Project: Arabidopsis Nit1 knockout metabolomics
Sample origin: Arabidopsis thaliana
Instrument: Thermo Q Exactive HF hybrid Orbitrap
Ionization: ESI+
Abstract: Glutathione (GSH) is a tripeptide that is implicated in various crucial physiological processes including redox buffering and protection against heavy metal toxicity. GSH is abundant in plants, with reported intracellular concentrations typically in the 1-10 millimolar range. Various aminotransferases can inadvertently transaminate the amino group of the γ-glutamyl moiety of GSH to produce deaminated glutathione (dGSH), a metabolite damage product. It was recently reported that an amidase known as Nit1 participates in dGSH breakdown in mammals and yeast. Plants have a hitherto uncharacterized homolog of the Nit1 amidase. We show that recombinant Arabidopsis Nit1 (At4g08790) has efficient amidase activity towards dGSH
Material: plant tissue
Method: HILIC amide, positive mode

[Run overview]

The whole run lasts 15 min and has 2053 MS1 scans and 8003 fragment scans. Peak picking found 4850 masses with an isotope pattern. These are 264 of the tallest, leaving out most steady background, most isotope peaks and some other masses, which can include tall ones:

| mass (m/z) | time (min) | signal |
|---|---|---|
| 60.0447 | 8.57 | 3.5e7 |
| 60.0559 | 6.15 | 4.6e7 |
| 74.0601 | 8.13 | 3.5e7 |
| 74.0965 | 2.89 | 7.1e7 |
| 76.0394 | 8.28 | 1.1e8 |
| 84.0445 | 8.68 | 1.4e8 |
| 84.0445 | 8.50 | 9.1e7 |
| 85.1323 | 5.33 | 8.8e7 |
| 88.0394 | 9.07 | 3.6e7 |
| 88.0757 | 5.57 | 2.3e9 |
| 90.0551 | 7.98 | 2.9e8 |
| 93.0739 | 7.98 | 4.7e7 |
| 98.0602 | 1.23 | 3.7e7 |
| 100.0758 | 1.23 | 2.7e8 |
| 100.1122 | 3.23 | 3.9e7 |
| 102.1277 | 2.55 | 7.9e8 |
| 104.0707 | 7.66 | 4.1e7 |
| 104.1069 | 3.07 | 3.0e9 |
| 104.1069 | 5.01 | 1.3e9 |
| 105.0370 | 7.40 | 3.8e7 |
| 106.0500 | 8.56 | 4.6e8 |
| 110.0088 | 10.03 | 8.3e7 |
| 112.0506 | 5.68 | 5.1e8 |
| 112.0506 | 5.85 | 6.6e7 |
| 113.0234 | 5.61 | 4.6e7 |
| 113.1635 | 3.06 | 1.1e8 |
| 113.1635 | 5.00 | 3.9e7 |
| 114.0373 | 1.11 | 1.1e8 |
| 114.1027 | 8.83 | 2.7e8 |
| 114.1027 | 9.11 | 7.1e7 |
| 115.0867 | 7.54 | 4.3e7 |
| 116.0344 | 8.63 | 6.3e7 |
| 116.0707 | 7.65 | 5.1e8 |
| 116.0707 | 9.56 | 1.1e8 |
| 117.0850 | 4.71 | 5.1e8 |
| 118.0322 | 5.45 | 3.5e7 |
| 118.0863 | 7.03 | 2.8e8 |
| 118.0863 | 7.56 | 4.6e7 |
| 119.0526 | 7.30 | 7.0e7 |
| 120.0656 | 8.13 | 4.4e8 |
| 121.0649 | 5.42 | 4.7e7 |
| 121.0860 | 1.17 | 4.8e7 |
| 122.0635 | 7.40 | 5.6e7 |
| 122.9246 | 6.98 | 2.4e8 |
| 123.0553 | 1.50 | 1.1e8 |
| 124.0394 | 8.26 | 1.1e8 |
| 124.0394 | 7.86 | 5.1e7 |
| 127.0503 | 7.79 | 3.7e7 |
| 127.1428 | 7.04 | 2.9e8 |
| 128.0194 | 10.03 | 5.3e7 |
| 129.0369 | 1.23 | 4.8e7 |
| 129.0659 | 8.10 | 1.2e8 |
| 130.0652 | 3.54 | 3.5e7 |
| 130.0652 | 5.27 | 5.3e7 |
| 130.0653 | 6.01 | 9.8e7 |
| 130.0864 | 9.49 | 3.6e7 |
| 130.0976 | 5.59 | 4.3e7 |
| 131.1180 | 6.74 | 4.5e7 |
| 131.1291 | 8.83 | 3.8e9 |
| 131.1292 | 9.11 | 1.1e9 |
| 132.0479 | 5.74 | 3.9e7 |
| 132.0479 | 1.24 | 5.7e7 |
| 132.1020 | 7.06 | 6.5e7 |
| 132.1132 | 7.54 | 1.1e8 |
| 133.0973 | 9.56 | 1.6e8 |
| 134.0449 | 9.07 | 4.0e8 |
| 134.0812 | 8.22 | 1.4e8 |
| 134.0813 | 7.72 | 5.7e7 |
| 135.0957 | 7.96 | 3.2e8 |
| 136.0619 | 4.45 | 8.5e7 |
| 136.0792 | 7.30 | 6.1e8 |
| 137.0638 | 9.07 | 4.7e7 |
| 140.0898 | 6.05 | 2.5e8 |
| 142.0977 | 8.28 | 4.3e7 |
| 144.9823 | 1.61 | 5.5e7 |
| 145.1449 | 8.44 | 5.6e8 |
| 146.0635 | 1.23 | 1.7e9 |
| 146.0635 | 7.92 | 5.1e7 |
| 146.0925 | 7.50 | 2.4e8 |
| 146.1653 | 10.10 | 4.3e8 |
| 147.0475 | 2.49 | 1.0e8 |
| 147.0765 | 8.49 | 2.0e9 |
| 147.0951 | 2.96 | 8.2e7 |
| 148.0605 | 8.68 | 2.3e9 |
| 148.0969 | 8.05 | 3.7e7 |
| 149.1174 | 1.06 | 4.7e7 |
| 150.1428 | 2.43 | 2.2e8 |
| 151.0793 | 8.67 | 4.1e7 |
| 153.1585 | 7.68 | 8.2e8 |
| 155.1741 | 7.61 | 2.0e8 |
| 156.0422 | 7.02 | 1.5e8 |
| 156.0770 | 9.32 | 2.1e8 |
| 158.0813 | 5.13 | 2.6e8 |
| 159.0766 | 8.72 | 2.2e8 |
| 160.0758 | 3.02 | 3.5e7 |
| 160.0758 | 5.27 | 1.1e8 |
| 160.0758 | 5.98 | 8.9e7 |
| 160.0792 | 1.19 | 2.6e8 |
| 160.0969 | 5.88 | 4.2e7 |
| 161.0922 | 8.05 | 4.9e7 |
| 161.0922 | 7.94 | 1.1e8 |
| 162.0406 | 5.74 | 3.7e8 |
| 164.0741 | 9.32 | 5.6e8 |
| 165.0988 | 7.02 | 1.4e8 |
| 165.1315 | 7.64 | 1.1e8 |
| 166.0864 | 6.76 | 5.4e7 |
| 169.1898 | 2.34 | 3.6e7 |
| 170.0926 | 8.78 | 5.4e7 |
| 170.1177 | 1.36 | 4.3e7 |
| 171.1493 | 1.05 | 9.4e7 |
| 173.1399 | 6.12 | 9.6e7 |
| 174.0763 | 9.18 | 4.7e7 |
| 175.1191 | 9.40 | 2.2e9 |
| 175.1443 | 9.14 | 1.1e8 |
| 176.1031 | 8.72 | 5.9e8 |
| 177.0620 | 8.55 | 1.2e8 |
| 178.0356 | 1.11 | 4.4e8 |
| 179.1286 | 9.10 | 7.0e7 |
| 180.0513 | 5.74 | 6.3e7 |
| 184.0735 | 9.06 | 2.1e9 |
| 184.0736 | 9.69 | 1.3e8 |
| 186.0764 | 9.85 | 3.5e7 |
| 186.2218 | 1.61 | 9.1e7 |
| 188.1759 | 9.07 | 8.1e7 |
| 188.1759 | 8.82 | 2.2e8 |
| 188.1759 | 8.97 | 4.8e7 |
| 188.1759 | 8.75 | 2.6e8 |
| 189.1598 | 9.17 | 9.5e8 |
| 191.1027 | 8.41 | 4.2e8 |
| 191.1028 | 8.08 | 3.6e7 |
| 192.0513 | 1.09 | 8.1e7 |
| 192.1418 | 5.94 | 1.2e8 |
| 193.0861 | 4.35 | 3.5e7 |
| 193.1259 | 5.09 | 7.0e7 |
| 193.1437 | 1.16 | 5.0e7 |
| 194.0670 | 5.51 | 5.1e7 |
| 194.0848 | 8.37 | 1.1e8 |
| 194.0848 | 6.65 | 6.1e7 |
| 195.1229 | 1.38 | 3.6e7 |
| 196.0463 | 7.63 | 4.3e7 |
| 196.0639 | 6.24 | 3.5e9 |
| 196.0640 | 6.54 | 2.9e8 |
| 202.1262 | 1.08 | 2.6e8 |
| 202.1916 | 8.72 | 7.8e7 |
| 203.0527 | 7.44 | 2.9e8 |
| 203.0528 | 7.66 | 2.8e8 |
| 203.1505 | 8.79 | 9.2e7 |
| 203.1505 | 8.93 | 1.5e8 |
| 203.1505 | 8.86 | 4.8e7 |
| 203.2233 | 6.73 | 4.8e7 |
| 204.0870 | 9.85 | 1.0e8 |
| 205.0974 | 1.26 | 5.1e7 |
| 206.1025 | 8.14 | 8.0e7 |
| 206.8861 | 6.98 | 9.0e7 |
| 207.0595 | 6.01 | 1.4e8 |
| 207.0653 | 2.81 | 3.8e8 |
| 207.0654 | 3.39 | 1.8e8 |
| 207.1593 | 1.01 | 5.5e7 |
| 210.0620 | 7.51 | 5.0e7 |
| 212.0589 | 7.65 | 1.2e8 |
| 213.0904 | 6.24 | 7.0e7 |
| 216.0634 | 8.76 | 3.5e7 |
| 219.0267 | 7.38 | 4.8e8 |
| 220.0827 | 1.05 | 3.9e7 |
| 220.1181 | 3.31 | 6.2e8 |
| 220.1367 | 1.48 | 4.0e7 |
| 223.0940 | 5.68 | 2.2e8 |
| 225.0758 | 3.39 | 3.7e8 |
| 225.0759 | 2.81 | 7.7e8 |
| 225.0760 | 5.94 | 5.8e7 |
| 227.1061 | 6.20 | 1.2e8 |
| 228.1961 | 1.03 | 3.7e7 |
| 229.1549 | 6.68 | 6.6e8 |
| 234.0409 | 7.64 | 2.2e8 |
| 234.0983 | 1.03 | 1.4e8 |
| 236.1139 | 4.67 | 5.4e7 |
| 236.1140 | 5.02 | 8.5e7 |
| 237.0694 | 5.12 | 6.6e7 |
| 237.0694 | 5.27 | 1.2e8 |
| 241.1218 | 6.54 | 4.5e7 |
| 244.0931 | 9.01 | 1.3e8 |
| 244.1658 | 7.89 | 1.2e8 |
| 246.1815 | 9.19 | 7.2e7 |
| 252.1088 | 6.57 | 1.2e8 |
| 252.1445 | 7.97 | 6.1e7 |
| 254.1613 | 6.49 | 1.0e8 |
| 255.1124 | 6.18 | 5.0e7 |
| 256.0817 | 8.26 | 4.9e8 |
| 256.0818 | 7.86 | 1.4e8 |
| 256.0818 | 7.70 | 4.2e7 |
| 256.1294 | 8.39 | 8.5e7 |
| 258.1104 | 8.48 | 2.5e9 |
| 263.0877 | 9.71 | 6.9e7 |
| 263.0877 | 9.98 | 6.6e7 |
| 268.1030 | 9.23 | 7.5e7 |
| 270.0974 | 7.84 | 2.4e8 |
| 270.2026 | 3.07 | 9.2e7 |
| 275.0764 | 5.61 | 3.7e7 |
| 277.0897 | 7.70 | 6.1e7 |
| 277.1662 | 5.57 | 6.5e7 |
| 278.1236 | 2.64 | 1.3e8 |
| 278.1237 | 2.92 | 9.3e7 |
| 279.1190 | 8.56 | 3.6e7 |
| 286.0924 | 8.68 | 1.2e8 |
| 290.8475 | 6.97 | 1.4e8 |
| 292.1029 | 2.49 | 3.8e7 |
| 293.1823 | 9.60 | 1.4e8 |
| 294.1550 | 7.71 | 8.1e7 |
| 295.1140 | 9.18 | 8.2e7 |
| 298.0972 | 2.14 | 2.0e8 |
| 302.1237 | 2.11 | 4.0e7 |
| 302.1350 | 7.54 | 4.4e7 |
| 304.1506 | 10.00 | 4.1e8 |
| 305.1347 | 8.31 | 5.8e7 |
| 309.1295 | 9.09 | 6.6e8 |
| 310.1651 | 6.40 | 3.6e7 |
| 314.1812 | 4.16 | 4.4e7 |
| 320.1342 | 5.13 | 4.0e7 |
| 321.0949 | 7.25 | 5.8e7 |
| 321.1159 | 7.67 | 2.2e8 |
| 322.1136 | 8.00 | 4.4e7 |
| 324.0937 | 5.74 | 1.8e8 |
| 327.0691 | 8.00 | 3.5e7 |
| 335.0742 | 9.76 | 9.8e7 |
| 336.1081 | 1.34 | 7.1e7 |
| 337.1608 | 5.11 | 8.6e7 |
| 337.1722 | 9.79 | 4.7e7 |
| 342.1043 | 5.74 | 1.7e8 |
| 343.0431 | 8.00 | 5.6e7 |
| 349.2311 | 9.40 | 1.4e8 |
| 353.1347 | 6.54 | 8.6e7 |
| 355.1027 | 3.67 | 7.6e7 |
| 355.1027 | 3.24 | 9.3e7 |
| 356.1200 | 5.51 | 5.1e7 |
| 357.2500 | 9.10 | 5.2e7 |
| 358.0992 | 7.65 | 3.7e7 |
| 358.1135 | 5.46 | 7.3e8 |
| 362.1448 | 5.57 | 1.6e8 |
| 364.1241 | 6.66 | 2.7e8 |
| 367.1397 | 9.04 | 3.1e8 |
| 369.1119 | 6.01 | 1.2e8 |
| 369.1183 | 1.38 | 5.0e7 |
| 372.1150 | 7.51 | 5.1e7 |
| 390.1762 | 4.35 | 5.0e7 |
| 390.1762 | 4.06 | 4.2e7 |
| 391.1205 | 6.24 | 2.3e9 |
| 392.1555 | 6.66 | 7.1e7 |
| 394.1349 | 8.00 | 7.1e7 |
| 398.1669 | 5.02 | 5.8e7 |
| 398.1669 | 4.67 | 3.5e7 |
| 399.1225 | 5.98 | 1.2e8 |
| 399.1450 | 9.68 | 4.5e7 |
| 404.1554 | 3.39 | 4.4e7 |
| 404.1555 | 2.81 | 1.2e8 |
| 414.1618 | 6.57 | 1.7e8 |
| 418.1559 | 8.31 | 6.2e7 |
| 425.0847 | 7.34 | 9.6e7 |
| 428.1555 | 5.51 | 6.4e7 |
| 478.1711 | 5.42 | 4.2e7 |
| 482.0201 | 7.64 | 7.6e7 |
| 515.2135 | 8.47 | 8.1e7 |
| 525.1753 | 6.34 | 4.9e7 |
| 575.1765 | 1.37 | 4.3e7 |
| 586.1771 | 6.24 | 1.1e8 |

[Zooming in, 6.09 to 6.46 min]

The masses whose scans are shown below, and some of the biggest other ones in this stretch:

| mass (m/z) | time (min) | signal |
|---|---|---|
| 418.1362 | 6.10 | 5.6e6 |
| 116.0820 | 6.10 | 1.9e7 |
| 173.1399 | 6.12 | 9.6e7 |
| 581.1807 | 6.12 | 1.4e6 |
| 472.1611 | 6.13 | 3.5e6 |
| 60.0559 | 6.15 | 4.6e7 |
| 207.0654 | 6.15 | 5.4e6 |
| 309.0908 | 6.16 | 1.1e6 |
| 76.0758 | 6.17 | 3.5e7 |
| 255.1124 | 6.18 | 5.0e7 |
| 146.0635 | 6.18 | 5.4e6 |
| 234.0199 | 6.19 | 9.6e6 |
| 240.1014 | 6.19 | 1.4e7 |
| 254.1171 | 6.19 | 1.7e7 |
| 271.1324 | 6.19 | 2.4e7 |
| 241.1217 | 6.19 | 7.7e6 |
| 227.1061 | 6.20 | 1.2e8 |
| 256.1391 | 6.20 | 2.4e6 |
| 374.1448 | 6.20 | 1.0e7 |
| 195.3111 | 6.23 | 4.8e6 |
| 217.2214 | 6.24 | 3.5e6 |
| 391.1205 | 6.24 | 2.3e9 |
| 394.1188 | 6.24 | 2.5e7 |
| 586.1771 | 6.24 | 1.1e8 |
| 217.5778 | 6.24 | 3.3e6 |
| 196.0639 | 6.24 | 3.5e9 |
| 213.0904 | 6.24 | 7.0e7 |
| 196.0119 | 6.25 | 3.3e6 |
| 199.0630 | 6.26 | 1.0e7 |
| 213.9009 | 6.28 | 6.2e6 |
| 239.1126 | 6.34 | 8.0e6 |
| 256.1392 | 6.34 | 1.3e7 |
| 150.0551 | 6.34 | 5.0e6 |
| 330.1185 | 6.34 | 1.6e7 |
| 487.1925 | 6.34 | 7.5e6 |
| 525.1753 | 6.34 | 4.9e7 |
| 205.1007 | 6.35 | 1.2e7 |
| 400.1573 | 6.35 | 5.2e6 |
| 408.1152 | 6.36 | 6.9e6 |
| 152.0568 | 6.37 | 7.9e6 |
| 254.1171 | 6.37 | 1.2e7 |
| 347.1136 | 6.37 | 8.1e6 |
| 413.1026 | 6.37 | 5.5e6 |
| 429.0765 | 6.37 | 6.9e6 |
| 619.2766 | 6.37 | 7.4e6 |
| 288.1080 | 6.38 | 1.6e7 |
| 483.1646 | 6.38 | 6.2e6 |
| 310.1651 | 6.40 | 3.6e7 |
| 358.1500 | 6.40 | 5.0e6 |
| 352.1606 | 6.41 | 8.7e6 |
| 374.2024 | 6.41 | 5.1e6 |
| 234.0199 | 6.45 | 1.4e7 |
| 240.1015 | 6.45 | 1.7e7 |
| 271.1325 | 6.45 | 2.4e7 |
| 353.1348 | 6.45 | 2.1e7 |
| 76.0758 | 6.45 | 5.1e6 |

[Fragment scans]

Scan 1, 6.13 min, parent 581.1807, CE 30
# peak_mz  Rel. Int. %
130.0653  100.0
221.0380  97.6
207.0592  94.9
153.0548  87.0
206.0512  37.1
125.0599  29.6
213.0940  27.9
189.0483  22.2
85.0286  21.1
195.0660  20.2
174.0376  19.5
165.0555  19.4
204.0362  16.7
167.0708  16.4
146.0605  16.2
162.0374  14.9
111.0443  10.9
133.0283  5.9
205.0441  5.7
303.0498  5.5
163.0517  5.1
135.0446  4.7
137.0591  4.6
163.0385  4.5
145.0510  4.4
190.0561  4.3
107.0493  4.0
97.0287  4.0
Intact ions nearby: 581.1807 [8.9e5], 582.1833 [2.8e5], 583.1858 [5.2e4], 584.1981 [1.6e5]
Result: By mass alone: 167.0708 C9H11O3+, 153.0548 C8H9O3+, 130.0653 C9H8N+, 125.0599 C7H9O2+, 111.0443 C6H7O2+, 85.0286 C4H5O2+. No confident formula. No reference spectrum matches.

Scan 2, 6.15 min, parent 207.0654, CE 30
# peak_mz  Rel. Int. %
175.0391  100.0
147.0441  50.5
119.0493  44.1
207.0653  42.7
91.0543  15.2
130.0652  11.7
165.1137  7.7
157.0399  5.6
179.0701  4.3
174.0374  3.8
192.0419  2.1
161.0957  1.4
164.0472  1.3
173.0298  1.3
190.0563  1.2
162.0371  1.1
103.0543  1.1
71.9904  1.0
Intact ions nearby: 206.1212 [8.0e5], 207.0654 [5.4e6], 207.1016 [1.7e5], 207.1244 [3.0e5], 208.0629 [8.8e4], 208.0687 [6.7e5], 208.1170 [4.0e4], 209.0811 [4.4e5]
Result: The ion is C11H11O4+. Likely class: Cinnamic acids and derivatives.
Peak assignments: 91.0543: C7H7+ | 119.0493: C8H7O+ | 147.0441: C9H7O2+ | 175.0391: C10H7O3+ | 179.0701: C10H11O3+ | 207.0653: precursor

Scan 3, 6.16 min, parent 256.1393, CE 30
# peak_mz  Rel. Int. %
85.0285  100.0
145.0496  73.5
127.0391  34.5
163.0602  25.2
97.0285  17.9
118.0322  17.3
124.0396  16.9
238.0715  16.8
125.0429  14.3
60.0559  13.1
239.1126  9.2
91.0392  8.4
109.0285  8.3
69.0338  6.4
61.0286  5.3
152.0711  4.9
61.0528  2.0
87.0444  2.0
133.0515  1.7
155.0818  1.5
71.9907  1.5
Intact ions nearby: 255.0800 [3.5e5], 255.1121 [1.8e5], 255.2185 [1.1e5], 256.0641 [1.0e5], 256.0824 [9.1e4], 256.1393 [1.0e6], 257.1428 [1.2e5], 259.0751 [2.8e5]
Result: Likely formula C9H18O7 ([M+NH4]+, ion C9H22NO7+). Likely class: Organooxygen compounds.
Peak assignments: 61.0286: C2H5O2+ | 69.0338: C4H5O+ | 85.0285: C4H5O2+ | 91.0392: C3H7O3+ | 97.0285: C5H5O2+ | 109.0285: C6H5O2+ | 127.0391: C6H7O3+ | 145.0496: C6H9O4+ | 152.0711: C8H10NO2+ | 163.0602: C6H11O5+ | 239.1126: C9H19O7+
Ranked candidates for C9H18O7 [M+NH4]+: 2-Hydroxypropyl beta-D-glucopyranoside, CC(O)COC1OC(CO)C(O)C(O)C1O (16%) | other (84%)

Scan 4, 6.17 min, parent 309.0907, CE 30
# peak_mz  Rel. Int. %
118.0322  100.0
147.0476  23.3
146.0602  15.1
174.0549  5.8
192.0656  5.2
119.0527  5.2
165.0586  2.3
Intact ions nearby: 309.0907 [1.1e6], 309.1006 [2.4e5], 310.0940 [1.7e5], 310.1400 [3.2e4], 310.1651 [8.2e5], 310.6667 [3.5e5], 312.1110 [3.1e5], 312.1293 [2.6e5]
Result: Ion formula probably C14H17N2O4S+.
Peak assignments: 118.0322: C4H8NOS+ | 119.0527: C5H11OS+ | 146.0602: C9H8NO+ | 147.0476: C6H11O2S+ | 174.0549: C10H8NO2+ | 192.0656: C10H10NO3+

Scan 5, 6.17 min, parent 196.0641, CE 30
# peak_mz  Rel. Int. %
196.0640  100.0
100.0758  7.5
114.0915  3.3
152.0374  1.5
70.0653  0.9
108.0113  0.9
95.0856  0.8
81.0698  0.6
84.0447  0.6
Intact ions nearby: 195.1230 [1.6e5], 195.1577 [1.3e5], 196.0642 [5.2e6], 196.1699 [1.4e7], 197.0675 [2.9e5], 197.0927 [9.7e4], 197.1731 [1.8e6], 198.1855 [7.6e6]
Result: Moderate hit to MES, C1COCCN1CCS(=O)(=O)O; C6H13NO4S as [M+H]+. The formula is firmer than the structure. Class: Organoheterocyclic compounds > Oxazinanes.
Peak assignments: 70.0653: C4H8N+ | 100.0758: C5H10NO+ | 108.0113: C2H6NO2S+ | 114.0915: C6H12NO+ | 152.0374: C4H10NO3S+ | 196.0640: precursor

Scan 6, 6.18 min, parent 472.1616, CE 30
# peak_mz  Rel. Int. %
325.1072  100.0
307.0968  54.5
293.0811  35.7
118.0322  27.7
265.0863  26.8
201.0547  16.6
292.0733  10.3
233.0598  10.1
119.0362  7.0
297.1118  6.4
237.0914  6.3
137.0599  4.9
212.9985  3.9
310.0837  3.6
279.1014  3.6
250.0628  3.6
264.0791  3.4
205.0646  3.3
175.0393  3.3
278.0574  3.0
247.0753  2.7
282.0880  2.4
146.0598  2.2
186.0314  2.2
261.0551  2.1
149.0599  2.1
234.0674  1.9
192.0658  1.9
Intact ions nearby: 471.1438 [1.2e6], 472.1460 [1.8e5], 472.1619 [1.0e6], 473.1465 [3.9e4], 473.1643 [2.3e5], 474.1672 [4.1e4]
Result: The ion is C24H26NO9+.
Peak assignments: 137.0599: C8H9O2+ | 201.0547: C12H9O3+ | 233.0598: C16H9O2+ | 237.0914: C16H13O2+ | 265.0863: C17H13O3+ | 292.0733: C18H12O4+• | 293.0811: C18H13O4+ | 297.1118: C18H17O4+ | 307.0968: C19H15O4+ | 325.1072: C19H17O5+

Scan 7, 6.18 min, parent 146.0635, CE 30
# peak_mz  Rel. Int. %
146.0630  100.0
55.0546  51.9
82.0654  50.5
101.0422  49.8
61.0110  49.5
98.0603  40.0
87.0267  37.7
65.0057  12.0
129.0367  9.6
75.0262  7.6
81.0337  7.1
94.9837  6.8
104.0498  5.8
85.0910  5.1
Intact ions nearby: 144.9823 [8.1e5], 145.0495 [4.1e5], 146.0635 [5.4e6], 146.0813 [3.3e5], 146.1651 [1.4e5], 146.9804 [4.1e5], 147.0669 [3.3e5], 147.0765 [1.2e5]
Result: The ion is C6H12NOS+. Likely class: Sulfoxides.
Peak assignments: 55.0546: C4H7+ | 61.0110: C2H5S+ | 65.0057: CH5OS+ | 75.0262: C3H7S+ | 81.0337: C5H5O+ | 82.0654: C5H8N+ | 87.0267: C4H7S+ | 98.0603: C5H8NO+ | 101.0422: C5H9S+ | 129.0367: C6H9OS+ | 146.0630: precursor

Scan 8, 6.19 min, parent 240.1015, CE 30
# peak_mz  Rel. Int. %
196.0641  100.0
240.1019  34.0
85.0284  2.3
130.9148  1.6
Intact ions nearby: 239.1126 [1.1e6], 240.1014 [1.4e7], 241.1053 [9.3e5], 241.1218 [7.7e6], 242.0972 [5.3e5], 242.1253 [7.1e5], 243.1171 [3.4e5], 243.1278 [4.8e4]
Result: Ion formula probably C7H18N3O4S+.
Peak assignments: 196.0641: C6H14NO4S+ | 240.1019: precursor

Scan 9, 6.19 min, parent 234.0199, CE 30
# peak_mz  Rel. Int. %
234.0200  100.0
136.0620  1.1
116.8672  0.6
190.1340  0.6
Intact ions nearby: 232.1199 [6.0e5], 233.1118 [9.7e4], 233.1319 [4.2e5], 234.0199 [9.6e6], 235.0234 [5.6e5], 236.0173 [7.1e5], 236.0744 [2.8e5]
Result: The ion is C6H13KNO4S+. Another ion of the same compound would help confirm this.

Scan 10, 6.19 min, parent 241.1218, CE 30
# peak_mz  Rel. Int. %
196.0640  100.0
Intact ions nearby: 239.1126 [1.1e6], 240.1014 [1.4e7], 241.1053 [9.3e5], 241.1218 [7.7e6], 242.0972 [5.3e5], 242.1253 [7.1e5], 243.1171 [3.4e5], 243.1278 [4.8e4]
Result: Ion formula probably C8H21N2O4S+. A better scan would help confirm this.
Peak assignments: 196.0640: C6H14NO4S+

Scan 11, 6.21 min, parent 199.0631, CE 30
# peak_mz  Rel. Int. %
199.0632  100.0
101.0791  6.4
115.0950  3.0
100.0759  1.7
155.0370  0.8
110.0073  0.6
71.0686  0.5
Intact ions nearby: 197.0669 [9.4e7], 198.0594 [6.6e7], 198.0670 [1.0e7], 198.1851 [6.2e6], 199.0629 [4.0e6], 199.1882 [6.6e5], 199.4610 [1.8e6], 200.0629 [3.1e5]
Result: The ion is C6H13FNO3S+. What was isolated is the M+1 isotope of that ion.

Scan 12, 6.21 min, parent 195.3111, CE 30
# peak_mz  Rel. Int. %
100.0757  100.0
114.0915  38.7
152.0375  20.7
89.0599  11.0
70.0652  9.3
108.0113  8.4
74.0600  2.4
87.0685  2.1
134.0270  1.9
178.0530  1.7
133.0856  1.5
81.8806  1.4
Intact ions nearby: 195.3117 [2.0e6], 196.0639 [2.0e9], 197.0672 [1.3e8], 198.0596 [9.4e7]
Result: No confident formula. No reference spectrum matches.

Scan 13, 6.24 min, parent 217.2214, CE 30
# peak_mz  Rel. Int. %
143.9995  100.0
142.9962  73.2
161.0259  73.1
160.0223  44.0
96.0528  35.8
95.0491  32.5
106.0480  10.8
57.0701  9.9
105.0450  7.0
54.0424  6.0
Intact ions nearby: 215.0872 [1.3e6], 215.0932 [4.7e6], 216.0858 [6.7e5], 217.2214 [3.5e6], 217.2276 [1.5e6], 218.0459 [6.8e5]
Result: No confident formula. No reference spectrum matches.

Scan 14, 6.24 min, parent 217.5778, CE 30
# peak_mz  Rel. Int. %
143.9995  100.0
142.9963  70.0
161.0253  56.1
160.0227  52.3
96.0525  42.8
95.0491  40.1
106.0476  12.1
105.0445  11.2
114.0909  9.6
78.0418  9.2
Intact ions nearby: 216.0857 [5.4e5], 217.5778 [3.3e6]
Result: No confident formula. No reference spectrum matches.

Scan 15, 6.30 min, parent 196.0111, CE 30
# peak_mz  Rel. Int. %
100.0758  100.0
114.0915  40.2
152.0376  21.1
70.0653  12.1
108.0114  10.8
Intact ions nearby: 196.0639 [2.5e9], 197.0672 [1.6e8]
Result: No confident formula. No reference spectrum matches. The spectrum may be mixed.

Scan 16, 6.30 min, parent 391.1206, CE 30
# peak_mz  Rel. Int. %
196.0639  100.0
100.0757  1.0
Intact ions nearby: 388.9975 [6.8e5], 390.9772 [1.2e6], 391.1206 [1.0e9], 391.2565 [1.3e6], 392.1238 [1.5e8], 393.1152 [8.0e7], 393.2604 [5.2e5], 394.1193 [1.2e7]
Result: Comes out with scan 5, and the two masses fit one molecule, C6H13NO4S, as [M+H]+ there and [2M+H]+ here. So this ion is probably C12H27N2O8S2+.
Peak assignments: 196.0639: C6H14NO4S+

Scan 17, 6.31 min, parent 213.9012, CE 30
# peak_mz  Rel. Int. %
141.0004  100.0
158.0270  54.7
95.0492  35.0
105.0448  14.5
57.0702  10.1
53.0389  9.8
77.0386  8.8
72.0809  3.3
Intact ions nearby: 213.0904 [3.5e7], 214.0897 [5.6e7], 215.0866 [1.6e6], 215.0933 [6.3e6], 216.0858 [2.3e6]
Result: No confident formula. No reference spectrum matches.

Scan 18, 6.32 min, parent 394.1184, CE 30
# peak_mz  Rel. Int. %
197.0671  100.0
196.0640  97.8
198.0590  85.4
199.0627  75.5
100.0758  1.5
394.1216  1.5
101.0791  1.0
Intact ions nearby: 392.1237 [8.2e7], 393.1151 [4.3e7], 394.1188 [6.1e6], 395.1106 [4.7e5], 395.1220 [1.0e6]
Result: No confident formula. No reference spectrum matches.

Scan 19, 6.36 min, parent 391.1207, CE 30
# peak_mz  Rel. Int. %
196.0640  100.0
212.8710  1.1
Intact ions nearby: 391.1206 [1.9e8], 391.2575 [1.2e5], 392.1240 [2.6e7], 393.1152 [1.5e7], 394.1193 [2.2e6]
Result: Appears at about the same time as scan 5, and the two masses fit one molecule, C6H13NO4S, as [M+H]+ there and [2M+H]+ here. Likely MES, O=S(=O)(O)CCN1CCOCC1 (C6H13NO4S, [2M+H]+). Another ion of the same compound would help confirm this.
Peak assignments: 196.0640: C6H14NO4S+

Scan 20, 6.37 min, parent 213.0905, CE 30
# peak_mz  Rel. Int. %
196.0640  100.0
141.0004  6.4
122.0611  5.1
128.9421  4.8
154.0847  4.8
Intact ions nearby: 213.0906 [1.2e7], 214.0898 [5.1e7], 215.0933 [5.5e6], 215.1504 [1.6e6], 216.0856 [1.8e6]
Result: Comes out with scan 19, and the two masses fit one molecule, C6H13NO4S, as [2M+H]+ there and [M+NH4]+ here. Going by this scan only: Ion formula probably C9H14ClN4+.
Peak assignments: 196.0640: C9H11ClN3+

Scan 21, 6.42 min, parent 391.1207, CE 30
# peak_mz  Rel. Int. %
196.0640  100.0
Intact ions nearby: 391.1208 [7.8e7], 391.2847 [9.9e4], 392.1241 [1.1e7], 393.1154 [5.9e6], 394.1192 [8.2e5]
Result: This mass peaks at the same time as that of scan 5, and together they fit one molecule, C6H13NO4S, as [M+H]+ there and [2M+H]+ here. Likely MES, O=S(=O)(O)CCN1CCOCC1 (C6H13NO4S, [2M+H]+). Another ion of the same compound would help confirm this.
Peak assignments: 196.0640: C6H14NO4S+

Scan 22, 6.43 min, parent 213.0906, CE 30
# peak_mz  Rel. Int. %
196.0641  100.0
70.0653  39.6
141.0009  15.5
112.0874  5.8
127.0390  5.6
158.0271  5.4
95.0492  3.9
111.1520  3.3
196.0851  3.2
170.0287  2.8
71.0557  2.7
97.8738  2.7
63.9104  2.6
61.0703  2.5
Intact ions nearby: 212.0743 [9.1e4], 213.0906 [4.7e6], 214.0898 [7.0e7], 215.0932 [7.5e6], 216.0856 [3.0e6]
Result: Appears at about the same time as scan 19, and the two masses fit one molecule, C6H13NO4S, as [2M+H]+ there and [M+NH4]+ here. So this ion is probably C6H17N2O4S+.
Peak assignments: 70.0653: C4H8N+ | 196.0641: C6H14NO4S+
Ranked candidates for C6H13NO4S [M+NH4]+: MES, O=S(=O)(O)CCN1CCOCC1 (29%) | other (71%)

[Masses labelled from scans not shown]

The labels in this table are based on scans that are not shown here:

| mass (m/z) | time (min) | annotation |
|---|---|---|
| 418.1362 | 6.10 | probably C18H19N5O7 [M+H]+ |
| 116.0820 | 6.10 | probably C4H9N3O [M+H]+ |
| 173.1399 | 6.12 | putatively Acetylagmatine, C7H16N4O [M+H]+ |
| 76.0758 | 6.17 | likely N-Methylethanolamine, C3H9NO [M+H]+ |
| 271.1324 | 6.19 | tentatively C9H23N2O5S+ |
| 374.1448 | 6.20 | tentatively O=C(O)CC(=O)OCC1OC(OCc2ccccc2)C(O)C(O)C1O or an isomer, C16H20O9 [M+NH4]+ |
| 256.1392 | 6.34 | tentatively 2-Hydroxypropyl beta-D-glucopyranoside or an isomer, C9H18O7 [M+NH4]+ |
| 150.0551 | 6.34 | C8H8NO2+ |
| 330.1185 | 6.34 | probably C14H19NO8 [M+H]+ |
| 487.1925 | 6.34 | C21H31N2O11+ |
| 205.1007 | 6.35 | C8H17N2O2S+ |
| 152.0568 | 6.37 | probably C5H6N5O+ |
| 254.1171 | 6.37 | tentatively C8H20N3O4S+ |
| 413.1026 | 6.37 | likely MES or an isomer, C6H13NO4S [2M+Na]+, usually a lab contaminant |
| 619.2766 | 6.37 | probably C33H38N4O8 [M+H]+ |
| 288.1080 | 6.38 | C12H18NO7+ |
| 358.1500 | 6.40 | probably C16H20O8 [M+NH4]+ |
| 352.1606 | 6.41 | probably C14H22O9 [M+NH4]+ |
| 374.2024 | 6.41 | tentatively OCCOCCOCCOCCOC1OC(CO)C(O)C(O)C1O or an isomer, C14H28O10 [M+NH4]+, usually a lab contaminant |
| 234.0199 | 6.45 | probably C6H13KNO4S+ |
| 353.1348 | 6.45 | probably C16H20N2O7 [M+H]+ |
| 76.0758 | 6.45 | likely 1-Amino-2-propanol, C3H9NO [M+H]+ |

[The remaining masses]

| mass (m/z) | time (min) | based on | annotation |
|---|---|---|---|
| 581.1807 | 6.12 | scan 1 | no label |
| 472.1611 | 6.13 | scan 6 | C24H26NO9+ |
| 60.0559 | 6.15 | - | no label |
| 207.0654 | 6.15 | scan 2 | C11H11O4+ |
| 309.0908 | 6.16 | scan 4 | tentatively C14H17N2O4S+ |
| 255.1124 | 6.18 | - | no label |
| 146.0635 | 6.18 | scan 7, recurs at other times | C6H12NOS+ (perhaps background, or a peak's tail) |
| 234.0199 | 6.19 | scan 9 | probably C6H13KNO4S+ |
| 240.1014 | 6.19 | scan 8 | tentatively C7H18N3O4S+ |
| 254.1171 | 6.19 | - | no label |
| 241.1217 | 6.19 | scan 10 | tentatively C8H21N2O4S+ |
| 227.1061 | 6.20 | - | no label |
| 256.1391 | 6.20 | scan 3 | probably C9H18O7 [M+NH4]+ |
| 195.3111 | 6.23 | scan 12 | no label |
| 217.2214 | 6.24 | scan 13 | no label |
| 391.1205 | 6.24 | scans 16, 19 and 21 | likely MES, C6H13NO4S [2M+H]+, usually a lab contaminant |
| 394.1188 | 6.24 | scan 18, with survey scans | probably an isotope peak of 391.1205 |
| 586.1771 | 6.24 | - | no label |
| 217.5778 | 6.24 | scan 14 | no label |
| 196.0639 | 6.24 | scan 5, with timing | probably [M+H]+ of the molecule that gives 391.1205 (likely MES), usually a lab contaminant |
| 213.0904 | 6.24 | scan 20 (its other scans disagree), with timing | tentatively C9H14ClN4+, though it may just be [M+NH4]+ of the molecule that gives 391.1205 (likely MES), usually a lab contaminant |
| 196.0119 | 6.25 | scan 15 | no label |
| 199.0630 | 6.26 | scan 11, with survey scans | probably an isotope peak of 196.0639 |
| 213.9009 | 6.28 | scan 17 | no label |
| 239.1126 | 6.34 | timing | probably [M+H]+ of the molecule that gives 256.1392 (tentatively 2-Hydroxypropyl beta-D-glucopyranoside or an isomer) |
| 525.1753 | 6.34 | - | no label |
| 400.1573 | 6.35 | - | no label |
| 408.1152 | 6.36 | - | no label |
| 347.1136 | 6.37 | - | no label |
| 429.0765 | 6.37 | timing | probably [2M+K]+ of the molecule that gives 413.1026 (likely MES or an isomer), usually a lab contaminant |
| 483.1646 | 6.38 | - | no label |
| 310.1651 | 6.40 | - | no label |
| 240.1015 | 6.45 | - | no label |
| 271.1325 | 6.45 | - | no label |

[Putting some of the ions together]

- At 6.24 min, 2 masses probably come from one molecule, likely MES (C6H13NO4S), usually a lab contaminant: 391.1205 [2M+H]+ and 196.0639 [M+H]+.
- At 6.34 min, 2 masses probably come from one molecule, tentatively 2-Hydroxypropyl beta-D-glucopyranoside or an isomer (C9H18O7): 256.1392 [M+NH4]+ and 239.1126 [M+H]+.
- At 6.37 min, 2 masses probably come from one molecule, likely MES or an isomer (C6H13NO4S), usually a lab contaminant: 413.1026 [2M+Na]+ and 429.0765 [2M+K]+.